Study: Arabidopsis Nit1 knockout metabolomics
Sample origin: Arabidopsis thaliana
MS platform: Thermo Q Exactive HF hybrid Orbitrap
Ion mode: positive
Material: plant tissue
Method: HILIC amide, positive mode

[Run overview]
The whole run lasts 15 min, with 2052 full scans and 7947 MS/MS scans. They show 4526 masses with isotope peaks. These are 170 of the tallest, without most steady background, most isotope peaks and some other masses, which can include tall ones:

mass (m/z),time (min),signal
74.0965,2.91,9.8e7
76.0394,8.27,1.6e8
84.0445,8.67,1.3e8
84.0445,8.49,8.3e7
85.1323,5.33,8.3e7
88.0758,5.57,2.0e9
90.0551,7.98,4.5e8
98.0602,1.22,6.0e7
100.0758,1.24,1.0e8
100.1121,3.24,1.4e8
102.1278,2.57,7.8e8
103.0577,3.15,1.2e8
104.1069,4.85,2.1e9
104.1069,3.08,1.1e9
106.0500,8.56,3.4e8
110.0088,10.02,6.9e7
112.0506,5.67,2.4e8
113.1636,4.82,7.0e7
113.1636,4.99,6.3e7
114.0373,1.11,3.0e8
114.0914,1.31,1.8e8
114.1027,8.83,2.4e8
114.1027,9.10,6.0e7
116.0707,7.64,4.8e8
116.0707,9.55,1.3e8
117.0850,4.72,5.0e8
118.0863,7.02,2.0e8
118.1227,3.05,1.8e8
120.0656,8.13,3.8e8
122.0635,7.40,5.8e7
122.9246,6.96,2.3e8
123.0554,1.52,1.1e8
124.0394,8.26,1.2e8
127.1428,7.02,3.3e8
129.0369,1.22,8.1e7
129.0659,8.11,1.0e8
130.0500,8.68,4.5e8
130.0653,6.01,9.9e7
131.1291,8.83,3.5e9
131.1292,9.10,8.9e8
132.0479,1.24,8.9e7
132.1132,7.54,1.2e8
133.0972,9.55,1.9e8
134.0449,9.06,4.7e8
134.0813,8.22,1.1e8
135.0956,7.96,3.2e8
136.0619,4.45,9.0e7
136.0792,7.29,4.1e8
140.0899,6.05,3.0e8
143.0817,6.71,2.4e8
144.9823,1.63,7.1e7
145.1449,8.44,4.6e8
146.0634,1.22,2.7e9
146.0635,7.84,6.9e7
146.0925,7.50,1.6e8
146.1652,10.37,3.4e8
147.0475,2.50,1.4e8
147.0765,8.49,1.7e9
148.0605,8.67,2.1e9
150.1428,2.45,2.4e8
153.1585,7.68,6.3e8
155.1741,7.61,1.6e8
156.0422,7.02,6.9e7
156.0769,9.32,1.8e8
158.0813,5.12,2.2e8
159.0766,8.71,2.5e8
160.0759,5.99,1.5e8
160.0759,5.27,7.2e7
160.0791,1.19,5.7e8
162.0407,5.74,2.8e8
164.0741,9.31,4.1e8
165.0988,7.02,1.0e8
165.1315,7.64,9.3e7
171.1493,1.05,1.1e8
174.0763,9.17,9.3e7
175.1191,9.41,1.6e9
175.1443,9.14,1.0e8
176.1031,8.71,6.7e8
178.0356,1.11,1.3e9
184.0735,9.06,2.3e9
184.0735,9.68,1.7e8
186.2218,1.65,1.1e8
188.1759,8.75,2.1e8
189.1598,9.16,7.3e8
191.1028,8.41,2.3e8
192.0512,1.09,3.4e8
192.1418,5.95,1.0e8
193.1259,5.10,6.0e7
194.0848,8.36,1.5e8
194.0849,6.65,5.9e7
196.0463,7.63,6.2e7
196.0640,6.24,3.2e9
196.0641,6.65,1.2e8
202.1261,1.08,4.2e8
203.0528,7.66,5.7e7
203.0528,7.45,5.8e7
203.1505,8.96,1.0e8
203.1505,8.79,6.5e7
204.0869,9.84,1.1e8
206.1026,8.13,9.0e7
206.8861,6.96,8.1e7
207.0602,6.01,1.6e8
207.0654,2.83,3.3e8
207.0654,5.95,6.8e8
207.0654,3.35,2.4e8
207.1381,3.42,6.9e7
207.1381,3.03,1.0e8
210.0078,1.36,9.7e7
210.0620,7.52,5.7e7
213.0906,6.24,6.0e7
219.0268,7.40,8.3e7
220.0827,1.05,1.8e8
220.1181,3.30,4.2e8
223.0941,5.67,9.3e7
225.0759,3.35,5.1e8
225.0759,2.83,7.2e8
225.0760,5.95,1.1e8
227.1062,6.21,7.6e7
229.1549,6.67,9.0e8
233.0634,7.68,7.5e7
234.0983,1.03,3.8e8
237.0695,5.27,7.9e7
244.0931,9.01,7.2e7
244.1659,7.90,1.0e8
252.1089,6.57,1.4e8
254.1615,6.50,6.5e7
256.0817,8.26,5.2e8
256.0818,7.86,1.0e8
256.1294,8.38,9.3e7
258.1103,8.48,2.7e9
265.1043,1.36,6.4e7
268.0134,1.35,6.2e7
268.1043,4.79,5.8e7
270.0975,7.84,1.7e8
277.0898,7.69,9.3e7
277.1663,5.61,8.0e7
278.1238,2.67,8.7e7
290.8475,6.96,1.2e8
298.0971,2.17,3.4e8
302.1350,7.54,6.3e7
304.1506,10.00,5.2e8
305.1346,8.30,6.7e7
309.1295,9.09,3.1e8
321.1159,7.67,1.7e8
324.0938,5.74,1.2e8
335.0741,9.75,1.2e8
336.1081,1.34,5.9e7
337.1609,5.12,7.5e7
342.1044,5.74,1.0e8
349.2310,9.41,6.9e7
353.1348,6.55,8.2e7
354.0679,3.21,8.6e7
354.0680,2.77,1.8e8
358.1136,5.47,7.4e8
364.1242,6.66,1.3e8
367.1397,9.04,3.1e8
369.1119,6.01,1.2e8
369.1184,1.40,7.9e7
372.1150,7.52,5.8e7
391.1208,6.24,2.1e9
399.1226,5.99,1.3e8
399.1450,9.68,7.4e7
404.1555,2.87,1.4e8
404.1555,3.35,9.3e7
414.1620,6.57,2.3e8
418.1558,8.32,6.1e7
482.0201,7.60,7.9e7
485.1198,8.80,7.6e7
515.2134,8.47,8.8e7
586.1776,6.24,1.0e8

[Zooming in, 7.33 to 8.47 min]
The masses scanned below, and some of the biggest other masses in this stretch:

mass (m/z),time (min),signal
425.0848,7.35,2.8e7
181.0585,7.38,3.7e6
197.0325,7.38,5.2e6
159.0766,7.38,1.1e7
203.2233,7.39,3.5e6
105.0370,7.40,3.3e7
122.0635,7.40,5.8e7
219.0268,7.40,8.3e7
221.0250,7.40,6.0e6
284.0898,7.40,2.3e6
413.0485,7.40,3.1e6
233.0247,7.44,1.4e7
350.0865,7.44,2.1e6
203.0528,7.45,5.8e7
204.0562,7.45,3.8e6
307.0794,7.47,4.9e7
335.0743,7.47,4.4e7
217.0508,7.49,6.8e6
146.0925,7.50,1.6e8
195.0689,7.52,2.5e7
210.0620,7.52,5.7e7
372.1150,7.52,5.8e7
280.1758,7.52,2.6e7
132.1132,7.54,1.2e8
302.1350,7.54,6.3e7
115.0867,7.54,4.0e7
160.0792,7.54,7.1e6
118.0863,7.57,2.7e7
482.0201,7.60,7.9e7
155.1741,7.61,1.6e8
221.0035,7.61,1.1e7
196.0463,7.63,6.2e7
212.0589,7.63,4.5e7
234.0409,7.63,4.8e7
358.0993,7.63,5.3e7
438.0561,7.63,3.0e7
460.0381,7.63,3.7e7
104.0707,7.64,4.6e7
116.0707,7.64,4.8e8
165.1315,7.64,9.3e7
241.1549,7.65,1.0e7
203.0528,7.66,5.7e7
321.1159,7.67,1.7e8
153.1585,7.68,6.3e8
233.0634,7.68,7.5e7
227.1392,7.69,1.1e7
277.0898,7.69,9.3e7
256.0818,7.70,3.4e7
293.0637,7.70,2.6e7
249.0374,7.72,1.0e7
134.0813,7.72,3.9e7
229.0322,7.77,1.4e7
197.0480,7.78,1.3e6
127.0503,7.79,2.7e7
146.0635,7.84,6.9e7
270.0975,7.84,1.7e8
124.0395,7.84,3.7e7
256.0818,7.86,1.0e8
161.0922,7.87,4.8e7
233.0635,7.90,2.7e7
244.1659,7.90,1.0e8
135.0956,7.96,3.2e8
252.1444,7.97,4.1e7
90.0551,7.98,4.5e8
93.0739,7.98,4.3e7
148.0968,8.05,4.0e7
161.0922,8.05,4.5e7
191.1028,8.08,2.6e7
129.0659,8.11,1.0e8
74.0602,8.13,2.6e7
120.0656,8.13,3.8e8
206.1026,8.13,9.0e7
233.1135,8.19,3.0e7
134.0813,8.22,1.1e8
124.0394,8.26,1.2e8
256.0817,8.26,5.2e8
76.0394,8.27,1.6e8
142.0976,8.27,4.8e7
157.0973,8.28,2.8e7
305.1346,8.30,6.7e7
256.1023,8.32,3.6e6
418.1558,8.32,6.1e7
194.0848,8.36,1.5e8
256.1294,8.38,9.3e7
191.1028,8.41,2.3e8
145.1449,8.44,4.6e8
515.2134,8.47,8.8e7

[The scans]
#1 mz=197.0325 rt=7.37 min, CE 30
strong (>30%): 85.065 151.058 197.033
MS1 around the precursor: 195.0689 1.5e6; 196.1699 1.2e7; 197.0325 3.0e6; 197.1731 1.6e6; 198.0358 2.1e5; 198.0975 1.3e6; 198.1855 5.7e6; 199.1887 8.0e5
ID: Tentatively 1-(1H-imidazol-4-yl)propane-1,2,3-triol, OCC(O)C(O)c1c[nH]cn1 (C6H10N2O3, [M+K]+). Class: Azoles. Another ion of the same compound would help confirm this.
Annotated peaks:
- m/z 85.065 C5H9O+
- m/z 197.033 C6H10KN2O3+ precursor

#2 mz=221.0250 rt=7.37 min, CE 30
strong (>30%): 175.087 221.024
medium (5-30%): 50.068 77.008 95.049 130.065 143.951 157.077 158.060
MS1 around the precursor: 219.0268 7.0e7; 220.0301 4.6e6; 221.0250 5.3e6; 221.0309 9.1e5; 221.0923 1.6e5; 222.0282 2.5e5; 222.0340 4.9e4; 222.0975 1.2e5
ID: No formula scored well. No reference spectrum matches.

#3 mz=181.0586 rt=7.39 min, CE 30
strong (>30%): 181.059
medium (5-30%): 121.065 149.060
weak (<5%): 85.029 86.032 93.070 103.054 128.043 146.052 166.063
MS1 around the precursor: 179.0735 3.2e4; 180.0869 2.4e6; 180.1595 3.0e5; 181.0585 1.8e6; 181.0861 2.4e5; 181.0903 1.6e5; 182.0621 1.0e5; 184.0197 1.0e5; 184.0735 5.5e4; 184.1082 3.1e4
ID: Comes out with scan 1, and together they fit one molecule, C6H10N2O3, as [M+K]+ there and [M+Na]+ here. So this ion is probably C6H10N2NaO3+.

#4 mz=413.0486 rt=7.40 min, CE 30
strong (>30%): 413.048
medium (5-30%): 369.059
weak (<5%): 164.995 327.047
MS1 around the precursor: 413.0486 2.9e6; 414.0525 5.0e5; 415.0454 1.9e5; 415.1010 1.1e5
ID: Ion C15H18KO11+, likely [M+K]+ of C15H18O11; structure open. Another ion of the same compound would help confirm this.
Annotated peaks:
- m/z 164.995 C6H6KO3+
- m/z 369.059 C14H18KO9+ (loss of CO2)
- m/z 413.048 C15H18KO11+ precursor

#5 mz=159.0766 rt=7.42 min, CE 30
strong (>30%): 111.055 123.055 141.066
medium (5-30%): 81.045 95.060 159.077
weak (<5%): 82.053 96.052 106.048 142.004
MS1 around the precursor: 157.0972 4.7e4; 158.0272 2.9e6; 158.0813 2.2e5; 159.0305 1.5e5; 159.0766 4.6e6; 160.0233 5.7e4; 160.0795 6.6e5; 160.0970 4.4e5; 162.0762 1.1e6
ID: Appears at about the same time as scan 1, and the two masses fit one molecule, C6H10N2O3, as [M+K]+ there and [M+H]+ here. Likely 1-(1H-imidazol-4-yl)propane-1,2,3-triol, OCC(O)C(O)c1c[nH]cn1 (C6H10N2O3, [M+H]+). Class: Azoles.
Annotated peaks:
- m/z 81.045 C4H5N2+ (loss of C2H6O3)
- m/z 95.060 C5H7N2+ (loss of CH2O2 + H2O)
- m/z 111.055 C5H7N2O+ (loss of CH4O2)
- m/z 123.055 C6H7N2O+ (loss of 2 H2O)
- m/z 141.066 C6H9N2O2+ (loss of H2O)
- m/z 159.077 C6H11N2O3+ precursor
Candidates for C6H10N2O3 [M+H]+, with the chance of each:
- 0.75 1-(1H-imidazol-4-yl)propane-1,2,3-triol, OCC(O)C(O)c1c[nH]cn1
- 0.25 other

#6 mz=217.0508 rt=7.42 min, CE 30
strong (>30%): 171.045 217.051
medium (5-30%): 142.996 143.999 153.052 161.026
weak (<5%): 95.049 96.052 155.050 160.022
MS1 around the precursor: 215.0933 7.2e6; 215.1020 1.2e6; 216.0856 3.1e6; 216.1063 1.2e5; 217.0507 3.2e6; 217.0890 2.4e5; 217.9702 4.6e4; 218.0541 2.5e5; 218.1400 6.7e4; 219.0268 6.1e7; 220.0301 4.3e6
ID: Ion formula probably C7H14NaO4S+.
Annotated peaks:
- m/z 95.049 C6H7O+
- m/z 153.052 C6H10NaO3+ (loss of CH4OS)
- m/z 155.050 C6H12NaOS+ (loss of CH2O3)
- m/z 161.026 C6H9O3S+
- m/z 171.045 C6H12NaO2S+ (loss of CH2O2)
- m/z 217.051 C7H14NaO4S+ precursor

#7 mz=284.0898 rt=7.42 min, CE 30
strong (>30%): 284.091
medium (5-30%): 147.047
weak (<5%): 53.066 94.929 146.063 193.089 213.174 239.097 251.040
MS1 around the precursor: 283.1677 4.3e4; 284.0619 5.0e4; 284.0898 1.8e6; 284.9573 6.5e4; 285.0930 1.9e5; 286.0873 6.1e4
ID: The ion is C11H19KNO5+. Another ion of the same compound would help confirm this.

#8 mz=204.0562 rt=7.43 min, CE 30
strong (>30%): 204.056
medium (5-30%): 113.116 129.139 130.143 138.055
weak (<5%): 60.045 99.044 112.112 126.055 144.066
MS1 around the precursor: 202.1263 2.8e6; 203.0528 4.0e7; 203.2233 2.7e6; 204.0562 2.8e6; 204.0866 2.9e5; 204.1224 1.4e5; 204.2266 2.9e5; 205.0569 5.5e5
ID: Ion formula probably C6H12NaO6+. What was isolated is the M+1 isotope of that ion.

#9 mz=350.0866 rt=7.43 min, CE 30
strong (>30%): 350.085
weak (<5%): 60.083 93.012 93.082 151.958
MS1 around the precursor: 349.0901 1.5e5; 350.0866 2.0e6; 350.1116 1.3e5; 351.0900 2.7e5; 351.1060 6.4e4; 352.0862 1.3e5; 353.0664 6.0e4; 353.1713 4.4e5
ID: The ion is C12H17KN5O5+. Another ion of the same compound would help confirm this.

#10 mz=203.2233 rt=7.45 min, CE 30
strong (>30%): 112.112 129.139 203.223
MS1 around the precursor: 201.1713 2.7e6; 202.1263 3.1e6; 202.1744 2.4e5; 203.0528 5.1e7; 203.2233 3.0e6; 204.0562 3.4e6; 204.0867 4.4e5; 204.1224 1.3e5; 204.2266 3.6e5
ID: Tentatively Spermine, NCCCNCCCCNCCCN (C10H26N4, [M+H]+). Class: Organonitrogen compounds. The spectrum may be mixed.
Annotated peaks:
- m/z 129.139 C7H17N2+ (loss of C3H10N2)
- m/z 203.223 C10H27N4+ precursor
Candidates for C10H26N4 [M+H]+, with the chance of each:
- 0.68 Spermine, NCCCNCCCCNCCCN
- 0.32 other

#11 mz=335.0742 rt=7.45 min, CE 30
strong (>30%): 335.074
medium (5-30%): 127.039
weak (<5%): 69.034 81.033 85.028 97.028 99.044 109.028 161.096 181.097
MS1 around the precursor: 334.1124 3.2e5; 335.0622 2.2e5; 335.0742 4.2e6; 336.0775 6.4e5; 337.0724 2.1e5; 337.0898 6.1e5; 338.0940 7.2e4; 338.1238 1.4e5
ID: Ion C11H20KO9+, likely [M+K]+ of C11H20O9; structure open. Another ion of the same compound would help confirm this.
Annotated peaks:
- m/z 69.034 C4H5O+
- m/z 81.033 C5H5O+
- m/z 85.028 C4H5O2+
- m/z 97.028 C5H5O2+
- m/z 99.044 C5H7O2+
- m/z 109.028 C6H5O2+
- m/z 127.039 C6H7O3+
- m/z 335.074 C11H20KO9+ precursor

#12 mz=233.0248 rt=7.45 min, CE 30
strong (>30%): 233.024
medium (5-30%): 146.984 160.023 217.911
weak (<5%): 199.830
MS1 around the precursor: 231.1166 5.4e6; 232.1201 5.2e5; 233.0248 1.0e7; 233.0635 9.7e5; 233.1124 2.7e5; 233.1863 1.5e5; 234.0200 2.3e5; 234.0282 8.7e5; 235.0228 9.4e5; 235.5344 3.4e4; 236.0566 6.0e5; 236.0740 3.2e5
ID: Likely inorganic or metal-containing ion.

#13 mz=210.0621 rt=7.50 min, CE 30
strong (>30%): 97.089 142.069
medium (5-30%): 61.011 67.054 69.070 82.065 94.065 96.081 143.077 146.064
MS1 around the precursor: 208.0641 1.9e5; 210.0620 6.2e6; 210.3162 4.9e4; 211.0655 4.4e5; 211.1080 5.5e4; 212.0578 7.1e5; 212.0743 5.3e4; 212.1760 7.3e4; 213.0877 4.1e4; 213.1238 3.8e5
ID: Ranked ion formulas (unconfirmed): C7H16NO2S2+ 0.72. The first would be C7H15NO2S2 as [M+H]+. If C7H16NO2S2+: fragments: 146.064 C6H12NOS+, 142.069 C7H12NS+, 96.081 C6H10N+, 94.065 C6H8N+, 82.065 C5H8N+, 69.070 C5H9+, 67.054 C5H7+, 61.011 C2H5S+. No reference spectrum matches.

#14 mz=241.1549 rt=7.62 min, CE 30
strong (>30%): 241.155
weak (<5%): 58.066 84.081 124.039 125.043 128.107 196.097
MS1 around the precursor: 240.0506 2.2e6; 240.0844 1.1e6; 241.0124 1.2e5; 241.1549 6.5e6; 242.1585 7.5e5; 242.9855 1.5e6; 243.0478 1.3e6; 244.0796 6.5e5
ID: Ion formula probably C12H21N2O3+.
Annotated peaks:
- m/z 58.066 C3H8N+
- m/z 84.081 C5H10N+
- m/z 124.039 C6H6NO2+
- m/z 128.107 C7H14NO+
- m/z 196.097 C10H14NO3+ (loss of C2H7N)
- m/z 241.155 C12H21N2O3+ precursor

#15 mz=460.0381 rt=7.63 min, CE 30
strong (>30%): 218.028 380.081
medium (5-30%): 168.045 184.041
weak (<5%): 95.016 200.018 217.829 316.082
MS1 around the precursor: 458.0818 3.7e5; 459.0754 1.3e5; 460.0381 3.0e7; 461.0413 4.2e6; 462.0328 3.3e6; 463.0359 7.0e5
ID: Likely Glucoraphanin, C[S+]([O-])CCCCC(=NOS(=O)(=O)O)SC1OC(CO)C(O)C(O)C1O (C12H23NO10S3, [M+Na]+). Class: Organooxygen compounds.
Annotated peaks:
- m/z 184.041 C6H11NNaO2S+
- m/z 380.081 C12H23NNaO7S2+ (loss of SO3)
Candidates for C12H23NO10S3 [M+Na]+, with the chance of each:
- 0.82 Glucoraphanin, C[S+]([O-])CCCCC(=NOS(=O)(=O)O)SC1OC(CO)C(O)C(O)C1O
- 0.18 other

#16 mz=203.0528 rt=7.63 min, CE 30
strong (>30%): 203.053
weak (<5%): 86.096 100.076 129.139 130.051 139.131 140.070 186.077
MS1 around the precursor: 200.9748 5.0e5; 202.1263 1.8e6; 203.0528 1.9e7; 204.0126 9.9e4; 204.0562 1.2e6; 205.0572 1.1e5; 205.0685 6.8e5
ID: No formula scored well. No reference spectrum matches.

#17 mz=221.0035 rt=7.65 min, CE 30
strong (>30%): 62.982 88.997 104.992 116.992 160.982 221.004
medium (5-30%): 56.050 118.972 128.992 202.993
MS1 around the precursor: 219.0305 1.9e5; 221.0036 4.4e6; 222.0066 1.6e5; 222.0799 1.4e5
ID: Neutral losses: H2O to 202.993, C2H4O2 to 160.982. No formula scored well. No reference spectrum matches.

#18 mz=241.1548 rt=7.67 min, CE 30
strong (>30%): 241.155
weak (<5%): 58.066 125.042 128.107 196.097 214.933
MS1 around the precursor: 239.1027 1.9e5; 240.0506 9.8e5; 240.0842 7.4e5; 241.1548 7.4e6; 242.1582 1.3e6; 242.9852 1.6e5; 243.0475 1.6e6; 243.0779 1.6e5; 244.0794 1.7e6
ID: Ion formula probably C12H21N2O3+.
Annotated peaks:
- m/z 58.066 C3H8N+
- m/z 128.107 C7H14NO+
- m/z 196.097 C10H14NO3+ (loss of C2H7N)
- m/z 241.155 C12H21N2O3+ precursor

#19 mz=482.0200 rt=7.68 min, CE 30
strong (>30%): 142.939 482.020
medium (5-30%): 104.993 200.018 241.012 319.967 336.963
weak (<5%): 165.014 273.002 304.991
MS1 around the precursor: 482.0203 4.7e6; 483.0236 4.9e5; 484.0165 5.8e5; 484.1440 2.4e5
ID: Elutes with scan 15, and the two masses fit one molecule, C12H23NO10S3, as [M+Na]+ there and [M+2Na-H]+ here. Without that clue: No formula scored well. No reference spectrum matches.

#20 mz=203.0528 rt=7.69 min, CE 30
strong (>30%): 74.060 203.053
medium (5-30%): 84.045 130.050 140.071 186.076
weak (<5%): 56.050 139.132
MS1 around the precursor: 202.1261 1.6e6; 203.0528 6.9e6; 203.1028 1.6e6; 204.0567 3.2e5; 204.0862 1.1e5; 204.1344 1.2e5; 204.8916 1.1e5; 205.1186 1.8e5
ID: Ion formula probably C6H12NaO6+. Some main peaks are unassigned, so the spectrum may be mixed.

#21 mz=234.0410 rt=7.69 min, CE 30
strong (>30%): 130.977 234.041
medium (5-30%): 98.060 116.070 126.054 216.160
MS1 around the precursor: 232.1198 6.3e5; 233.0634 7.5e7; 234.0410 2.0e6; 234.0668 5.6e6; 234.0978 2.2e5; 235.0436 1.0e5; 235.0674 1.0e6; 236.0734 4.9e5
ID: Low-mass fragments fit 116.070 C5H10NO2+. Ranked ion formulas (unconfirmed): C6H13NNaO5S+ 0.15. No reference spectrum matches. The spectrum may be mixed.

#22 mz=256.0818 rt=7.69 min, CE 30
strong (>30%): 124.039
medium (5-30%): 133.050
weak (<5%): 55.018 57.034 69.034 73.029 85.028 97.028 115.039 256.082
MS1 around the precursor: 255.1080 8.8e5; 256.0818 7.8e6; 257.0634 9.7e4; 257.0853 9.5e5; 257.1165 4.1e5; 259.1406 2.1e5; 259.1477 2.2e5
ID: Likely ribosylnicotinic acid, O=C([O-])c1ccc[n+](C2OC(CO)C(O)C2O)c1 (C11H14NO6, [M]+). Class: Organooxygen compounds.
Annotated peaks:
- m/z 124.039 C6H6NO2+
- m/z 133.050 C5H9O4+
- m/z 256.082 C11H14NO6+ precursor
Candidates for C11H13NO6 [M]+, with the chance of each:
- 0.83 ribosylnicotinic acid, O=C([O-])c1ccc[n+](C2OC(CO)C(O)C2O)c1
- 0.17 other

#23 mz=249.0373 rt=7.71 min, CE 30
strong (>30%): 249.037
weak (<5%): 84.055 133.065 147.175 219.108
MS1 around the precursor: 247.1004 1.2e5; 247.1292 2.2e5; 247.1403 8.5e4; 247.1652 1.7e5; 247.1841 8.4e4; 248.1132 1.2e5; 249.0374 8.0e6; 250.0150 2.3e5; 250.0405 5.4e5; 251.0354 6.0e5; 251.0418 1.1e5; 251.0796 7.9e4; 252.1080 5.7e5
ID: The ion is C7H14KO7+. Another ion of the same compound would help confirm this.

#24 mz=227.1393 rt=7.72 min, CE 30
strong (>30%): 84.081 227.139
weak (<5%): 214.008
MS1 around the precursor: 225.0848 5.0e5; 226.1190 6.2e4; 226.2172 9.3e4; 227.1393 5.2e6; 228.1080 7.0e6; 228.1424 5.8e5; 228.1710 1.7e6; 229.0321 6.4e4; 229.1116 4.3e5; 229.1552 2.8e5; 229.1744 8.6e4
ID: Ion C11H19N2O3+, likely [M+H]+ of C11H18N2O3; structure open. Class: Carboxylic acids and derivatives. A better scan would help confirm this.
Annotated peaks:
- m/z 84.081 C5H10N+
- m/z 227.139 C11H19N2O3+ precursor
Candidates for C11H18N2O3 [M+H]+, with the chance of each:
- 0.07 1-(2-pyrrolidin-1-ylacetyl)pyrrolidine-2-carboxylic acid, O=C(O)C1CCCN1C(=O)CN1CCCC1
- 0.04 1-(piperidine-2-carbonyl)pyrrolidine-2-carboxylic acid, O=C(O)C1CCCN1C(=O)C1CCCCN1
- 0.03 CN1CCCC1C(=O)N1CCCC1C(=O)O (in silico)
- 0.86 other

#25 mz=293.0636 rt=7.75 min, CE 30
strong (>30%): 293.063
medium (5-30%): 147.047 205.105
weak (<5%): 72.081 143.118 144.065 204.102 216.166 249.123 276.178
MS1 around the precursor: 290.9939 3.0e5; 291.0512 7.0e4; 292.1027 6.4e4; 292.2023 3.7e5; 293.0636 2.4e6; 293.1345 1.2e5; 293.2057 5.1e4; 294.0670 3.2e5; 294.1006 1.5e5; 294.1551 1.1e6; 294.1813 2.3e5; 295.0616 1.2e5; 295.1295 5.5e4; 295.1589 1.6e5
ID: Ion formula probably C9H18KO8+. Another ion of the same compound would help confirm this.

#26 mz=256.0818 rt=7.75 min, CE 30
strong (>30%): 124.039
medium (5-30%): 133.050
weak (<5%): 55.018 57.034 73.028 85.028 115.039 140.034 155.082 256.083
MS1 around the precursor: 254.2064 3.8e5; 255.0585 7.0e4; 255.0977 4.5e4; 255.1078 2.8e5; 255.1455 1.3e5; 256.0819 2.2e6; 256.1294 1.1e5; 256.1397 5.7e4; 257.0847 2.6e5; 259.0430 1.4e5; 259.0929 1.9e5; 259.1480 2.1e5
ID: Likely ribosylnicotinic acid, O=C([O-])c1ccc[n+](C2OC(CO)C(O)C2O)c1 (C11H14NO6, [M]+). Class: Organooxygen compounds.
Annotated peaks:
- m/z 124.039 C6H6NO2+
- m/z 133.050 C5H9O4+
- m/z 256.083 C11H14NO6+ precursor
Candidates for C11H13NO6 [M]+, with the chance of each:
- 0.83 ribosylnicotinic acid, O=C([O-])c1ccc[n+](C2OC(CO)C(O)C2O)c1
- 0.17 other

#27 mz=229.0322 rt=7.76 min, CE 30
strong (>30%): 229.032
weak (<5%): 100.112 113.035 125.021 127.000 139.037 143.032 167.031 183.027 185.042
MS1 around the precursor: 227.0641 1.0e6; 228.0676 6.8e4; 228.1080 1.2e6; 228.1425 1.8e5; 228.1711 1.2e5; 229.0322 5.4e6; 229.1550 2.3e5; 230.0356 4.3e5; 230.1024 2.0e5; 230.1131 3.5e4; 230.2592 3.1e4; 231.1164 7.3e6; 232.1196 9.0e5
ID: Neutral losses: CO2 to 185.042, CH2O2 to 183.027, C3H2O3 to 143.032. Low-mass fragments fit 113.035 C4H5N2O2+. No formula scored well. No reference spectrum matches.

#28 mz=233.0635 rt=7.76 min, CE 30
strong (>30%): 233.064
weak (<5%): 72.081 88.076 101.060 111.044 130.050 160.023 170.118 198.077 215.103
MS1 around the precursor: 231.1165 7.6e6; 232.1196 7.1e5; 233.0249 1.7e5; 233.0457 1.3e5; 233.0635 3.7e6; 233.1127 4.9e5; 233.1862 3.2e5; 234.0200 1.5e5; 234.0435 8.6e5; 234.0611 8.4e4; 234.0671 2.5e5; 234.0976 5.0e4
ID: The ion is C7H14NaO7+. Another ion of the same compound would help confirm this.

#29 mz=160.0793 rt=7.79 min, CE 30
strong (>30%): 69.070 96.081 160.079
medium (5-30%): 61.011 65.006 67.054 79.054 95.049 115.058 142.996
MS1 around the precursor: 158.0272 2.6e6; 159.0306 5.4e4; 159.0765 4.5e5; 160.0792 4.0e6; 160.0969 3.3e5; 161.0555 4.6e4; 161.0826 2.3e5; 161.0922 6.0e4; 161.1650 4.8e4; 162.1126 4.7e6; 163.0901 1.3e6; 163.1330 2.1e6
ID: Tentatively 6-methylsulfinylhexanenitrile, C[S+]([O-])CCCCCC#N (C7H13NOS, [M+H]+).
Annotated peaks:
- m/z 61.011 C2H5S+ (loss of C5H9NO)
- m/z 65.006 CH5OS+ (loss of C6H9N)
- m/z 67.054 C5H7+ (loss of C2H7NOS)
- m/z 69.070 C5H9+ (loss of C2H5NOS)
- m/z 79.054 C6H7+
- m/z 95.049 C6H7O+
- m/z 96.081 C6H10N+ (loss of CH4OS)
- m/z 115.058 C6H11S+ (loss of CH3NO)
- m/z 160.079 C7H14NOS+ precursor
Candidates for C7H13NOS [M+H]+, with the chance of each:
- 0.50 6-methylsulfinylhexanenitrile, C[S+]([O-])CCCCCC#N
- 0.07 6-(methylthio)hexanenitrile oxide, CSCCCCCC#[N+][O-]
- 0.43 other

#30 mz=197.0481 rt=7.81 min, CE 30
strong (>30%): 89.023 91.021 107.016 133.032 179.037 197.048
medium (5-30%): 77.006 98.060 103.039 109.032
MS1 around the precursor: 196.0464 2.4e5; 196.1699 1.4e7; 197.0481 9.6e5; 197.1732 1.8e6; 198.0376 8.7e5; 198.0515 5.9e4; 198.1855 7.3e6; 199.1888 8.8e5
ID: Ion C6H13O5S+, likely [M+H]+ of C6H12O5S; structure open. The spectrum may be mixed.
Annotated peaks:
- m/z 77.006 C2H5OS+
- m/z 89.023 C3H5O3+
- m/z 91.021 C3H7OS+
- m/z 103.039 C4H7O3+ (loss of C2H6O2S)
- m/z 107.016 C3H7O2S+ (loss of C3H6O3)
- m/z 109.032 C3H9O2S+ (loss of C3H4O3)
- m/z 133.032 C5H9O2S+ (loss of CH2O2 + H2O)
- m/z 179.037 C6H11O4S+ (loss of H2O)
- m/z 197.048 C6H13O5S+ precursor
Candidates for C6H12O5S [M+H]+, with the chance of each:
- 0.17 O=C(O)C(O)CSCC(O)CO (in silico)
- 0.83 other

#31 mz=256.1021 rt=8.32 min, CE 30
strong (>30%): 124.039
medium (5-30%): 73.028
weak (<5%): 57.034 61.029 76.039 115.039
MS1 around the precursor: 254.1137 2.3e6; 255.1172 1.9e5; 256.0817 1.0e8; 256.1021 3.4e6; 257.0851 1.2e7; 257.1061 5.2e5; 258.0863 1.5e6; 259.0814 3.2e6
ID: Low-mass fragments fit 124.039 C6H6NO2+, 73.028 C3H5O2+. No formula scored well. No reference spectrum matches. The spectrum may be mixed.

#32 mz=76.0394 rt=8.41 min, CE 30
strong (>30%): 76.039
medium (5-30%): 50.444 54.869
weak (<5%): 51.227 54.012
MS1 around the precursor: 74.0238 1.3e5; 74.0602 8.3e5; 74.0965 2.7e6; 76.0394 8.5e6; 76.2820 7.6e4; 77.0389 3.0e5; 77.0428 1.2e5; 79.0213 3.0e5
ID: Ion formula probably C2H6NO2+. A better scan would help confirm this.

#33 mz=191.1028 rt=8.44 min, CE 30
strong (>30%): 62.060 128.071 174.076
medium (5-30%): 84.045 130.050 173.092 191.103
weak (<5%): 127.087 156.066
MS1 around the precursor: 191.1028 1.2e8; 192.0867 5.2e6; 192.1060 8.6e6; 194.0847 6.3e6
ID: Tentatively n5-(2-hydroxyethyl)-l-glutamine, NC(CCC(=O)NCCO)C(=O)O (C7H14N2O4, [M+H]+). Class: Carboxylic acids and derivatives.
Annotated peaks:
- m/z 62.060 C2H8NO+
- m/z 84.045 C4H6NO+
- m/z 128.071 C6H10NO2+ (loss of CH5NO2)
- m/z 130.050 C5H8NO3+ (loss of C2H7NO)
- m/z 173.092 C7H13N2O3+ (loss of H2O)
- m/z 174.076 C7H12NO4+ (loss of NH3)
- m/z 191.103 C7H15N2O4+ precursor
Candidates for C7H14N2O4 [M+H]+, with the chance of each:
- 0.65 n5-(2-hydroxyethyl)-l-glutamine, NC(CCC(=O)NCCO)C(=O)O
- 0.12 2-amino-5-(2-aminoethoxy)-5-oxopentanoic acid, NCCOC(=O)CCC(N)C(=O)O
- 0.23 other

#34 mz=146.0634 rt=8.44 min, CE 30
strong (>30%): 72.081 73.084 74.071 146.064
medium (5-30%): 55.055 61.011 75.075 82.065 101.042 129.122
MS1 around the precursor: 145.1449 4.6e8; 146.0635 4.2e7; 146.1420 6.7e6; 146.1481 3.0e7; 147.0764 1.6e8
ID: The ion is C6H12NOS+. Class: Sulfoxides.
Annotated peaks:
- m/z 55.055 C4H7+ (loss of C2H5NOS)
- m/z 61.011 C2H5S+ (loss of C4H7NO)
- m/z 72.081 C4H10N+ (loss of C2H2OS)
- m/z 82.065 C5H8N+ (loss of CH4OS)
- m/z 101.042 C5H9S+ (loss of CH3NO)
- m/z 146.064 C6H12NOS+ precursor

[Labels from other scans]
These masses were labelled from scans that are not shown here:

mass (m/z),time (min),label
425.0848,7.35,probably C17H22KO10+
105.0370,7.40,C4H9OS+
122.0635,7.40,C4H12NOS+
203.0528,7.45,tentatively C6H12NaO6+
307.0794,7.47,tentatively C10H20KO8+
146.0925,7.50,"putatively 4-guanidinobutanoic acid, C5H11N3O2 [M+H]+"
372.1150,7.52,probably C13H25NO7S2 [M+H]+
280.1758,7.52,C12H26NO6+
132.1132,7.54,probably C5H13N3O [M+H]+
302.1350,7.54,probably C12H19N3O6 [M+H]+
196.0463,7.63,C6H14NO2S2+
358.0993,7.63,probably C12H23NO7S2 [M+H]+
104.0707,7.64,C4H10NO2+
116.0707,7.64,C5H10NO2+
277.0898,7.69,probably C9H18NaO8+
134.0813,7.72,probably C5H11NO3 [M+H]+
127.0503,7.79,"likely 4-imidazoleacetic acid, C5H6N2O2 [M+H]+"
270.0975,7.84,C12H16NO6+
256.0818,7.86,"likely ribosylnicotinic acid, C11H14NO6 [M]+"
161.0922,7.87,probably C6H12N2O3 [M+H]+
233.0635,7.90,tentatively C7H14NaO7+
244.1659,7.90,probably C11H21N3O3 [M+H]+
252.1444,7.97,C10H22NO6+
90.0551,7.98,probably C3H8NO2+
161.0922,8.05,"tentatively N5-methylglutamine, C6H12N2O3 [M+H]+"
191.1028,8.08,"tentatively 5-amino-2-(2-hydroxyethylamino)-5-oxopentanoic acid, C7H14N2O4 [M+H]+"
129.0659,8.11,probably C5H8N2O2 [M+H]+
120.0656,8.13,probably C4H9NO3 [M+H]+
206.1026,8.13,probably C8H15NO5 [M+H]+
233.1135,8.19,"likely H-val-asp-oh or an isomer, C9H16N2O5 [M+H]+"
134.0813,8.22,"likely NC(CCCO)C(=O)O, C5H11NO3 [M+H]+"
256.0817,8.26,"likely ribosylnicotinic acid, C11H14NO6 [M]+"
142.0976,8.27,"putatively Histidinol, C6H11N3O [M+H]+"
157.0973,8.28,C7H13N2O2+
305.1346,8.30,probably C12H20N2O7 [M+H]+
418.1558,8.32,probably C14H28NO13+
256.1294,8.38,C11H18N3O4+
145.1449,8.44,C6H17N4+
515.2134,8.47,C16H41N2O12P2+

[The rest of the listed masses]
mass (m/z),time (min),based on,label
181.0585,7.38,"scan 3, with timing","probably [M+Na]+ of the molecule that gives 159.0766 (likely 1-(1H-imidazol-4-yl)propane-1,2,3-triol)"
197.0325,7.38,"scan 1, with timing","probably [M+K]+ of the molecule that gives 159.0766 (likely 1-(1H-imidazol-4-yl)propane-1,2,3-triol)"
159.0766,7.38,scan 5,"likely 1-(1H-imidazol-4-yl)propane-1,2,3-triol, C6H10N2O3 [M+H]+"
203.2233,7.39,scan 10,"tentatively Spermine, C10H26N4 [M+H]+ (the spectrum may be mixed)"
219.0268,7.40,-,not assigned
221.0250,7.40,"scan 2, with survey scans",probably an isotope peak of 219.0268
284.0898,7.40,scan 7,probably C11H19KNO5+
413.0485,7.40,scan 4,probably C15H18O11 [M+K]+
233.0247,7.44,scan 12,probably an inorganic or metal-containing ion
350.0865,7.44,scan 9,probably C12H17KN5O5+
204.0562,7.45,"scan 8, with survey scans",probably an isotope peak of 203.0528
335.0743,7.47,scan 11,probably C11H20O9 [M+K]+
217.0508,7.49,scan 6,tentatively C7H14NaO4S+
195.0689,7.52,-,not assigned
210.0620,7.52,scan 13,not assigned
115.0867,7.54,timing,probably [M+H-NH3]+ of the molecule that gives 132.1132 (C5H13N3O)
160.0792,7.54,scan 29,"tentatively 6-methylsulfinylhexanenitrile, C7H13NOS [M+H]+"
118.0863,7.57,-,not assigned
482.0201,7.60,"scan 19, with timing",probably [M+2Na-H]+ of the molecule that gives 460.0381 (likely Glucoraphanin)
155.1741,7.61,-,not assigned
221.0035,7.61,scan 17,not assigned
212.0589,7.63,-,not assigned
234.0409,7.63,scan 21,not assigned
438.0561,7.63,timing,probably [M+H]+ of the molecule that gives 460.0381 (likely Glucoraphanin)
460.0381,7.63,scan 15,"likely Glucoraphanin, C12H23NO10S3 [M+Na]+"
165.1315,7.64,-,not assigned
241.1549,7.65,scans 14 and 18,tentatively C12H21N2O3+
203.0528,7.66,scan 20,tentatively C6H12NaO6+ (the spectrum may be mixed)
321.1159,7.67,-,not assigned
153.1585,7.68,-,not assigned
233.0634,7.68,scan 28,probably C7H14NaO7+
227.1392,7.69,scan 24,probably C11H18N2O3 [M+H]+
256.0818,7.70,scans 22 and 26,"likely ribosylnicotinic acid, C11H14NO6 [M]+"
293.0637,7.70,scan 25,tentatively C9H18KO8+
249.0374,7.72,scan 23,probably C7H14KO7+
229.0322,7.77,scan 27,not assigned
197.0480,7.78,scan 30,probably C6H12O5S [M+H]+ (the spectrum may be mixed)
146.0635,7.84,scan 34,C6H12NOS+
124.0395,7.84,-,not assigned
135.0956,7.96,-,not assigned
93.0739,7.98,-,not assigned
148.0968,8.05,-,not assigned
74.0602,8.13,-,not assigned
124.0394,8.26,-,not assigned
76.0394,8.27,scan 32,tentatively C2H6NO2+
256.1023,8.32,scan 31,not assigned
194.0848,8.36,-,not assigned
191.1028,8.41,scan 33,"tentatively n5-(2-hydroxyethyl)-l-glutamine, C7H14N2O4 [M+H]+"

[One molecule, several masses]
- At 7.38 min, 3 masses probably come from one molecule, likely 1-(1H-imidazol-4-yl)propane-1,2,3-triol (C6H10N2O3): 159.0766 [M+H]+, 181.0585 [M+Na]+ and 197.0325 [M+K]+.
- At 7.54 min, 2 masses probably come from one molecule, C5H13N3O: 132.1132 [M+H]+ and 115.0867 [M+H-NH3]+.
- At 7.63 min, 3 masses probably come from one molecule, likely Glucoraphanin (C12H23NO10S3): 460.0381 [M+Na]+, 438.0561 [M+H]+ and 482.0201 [M+2Na-H]+.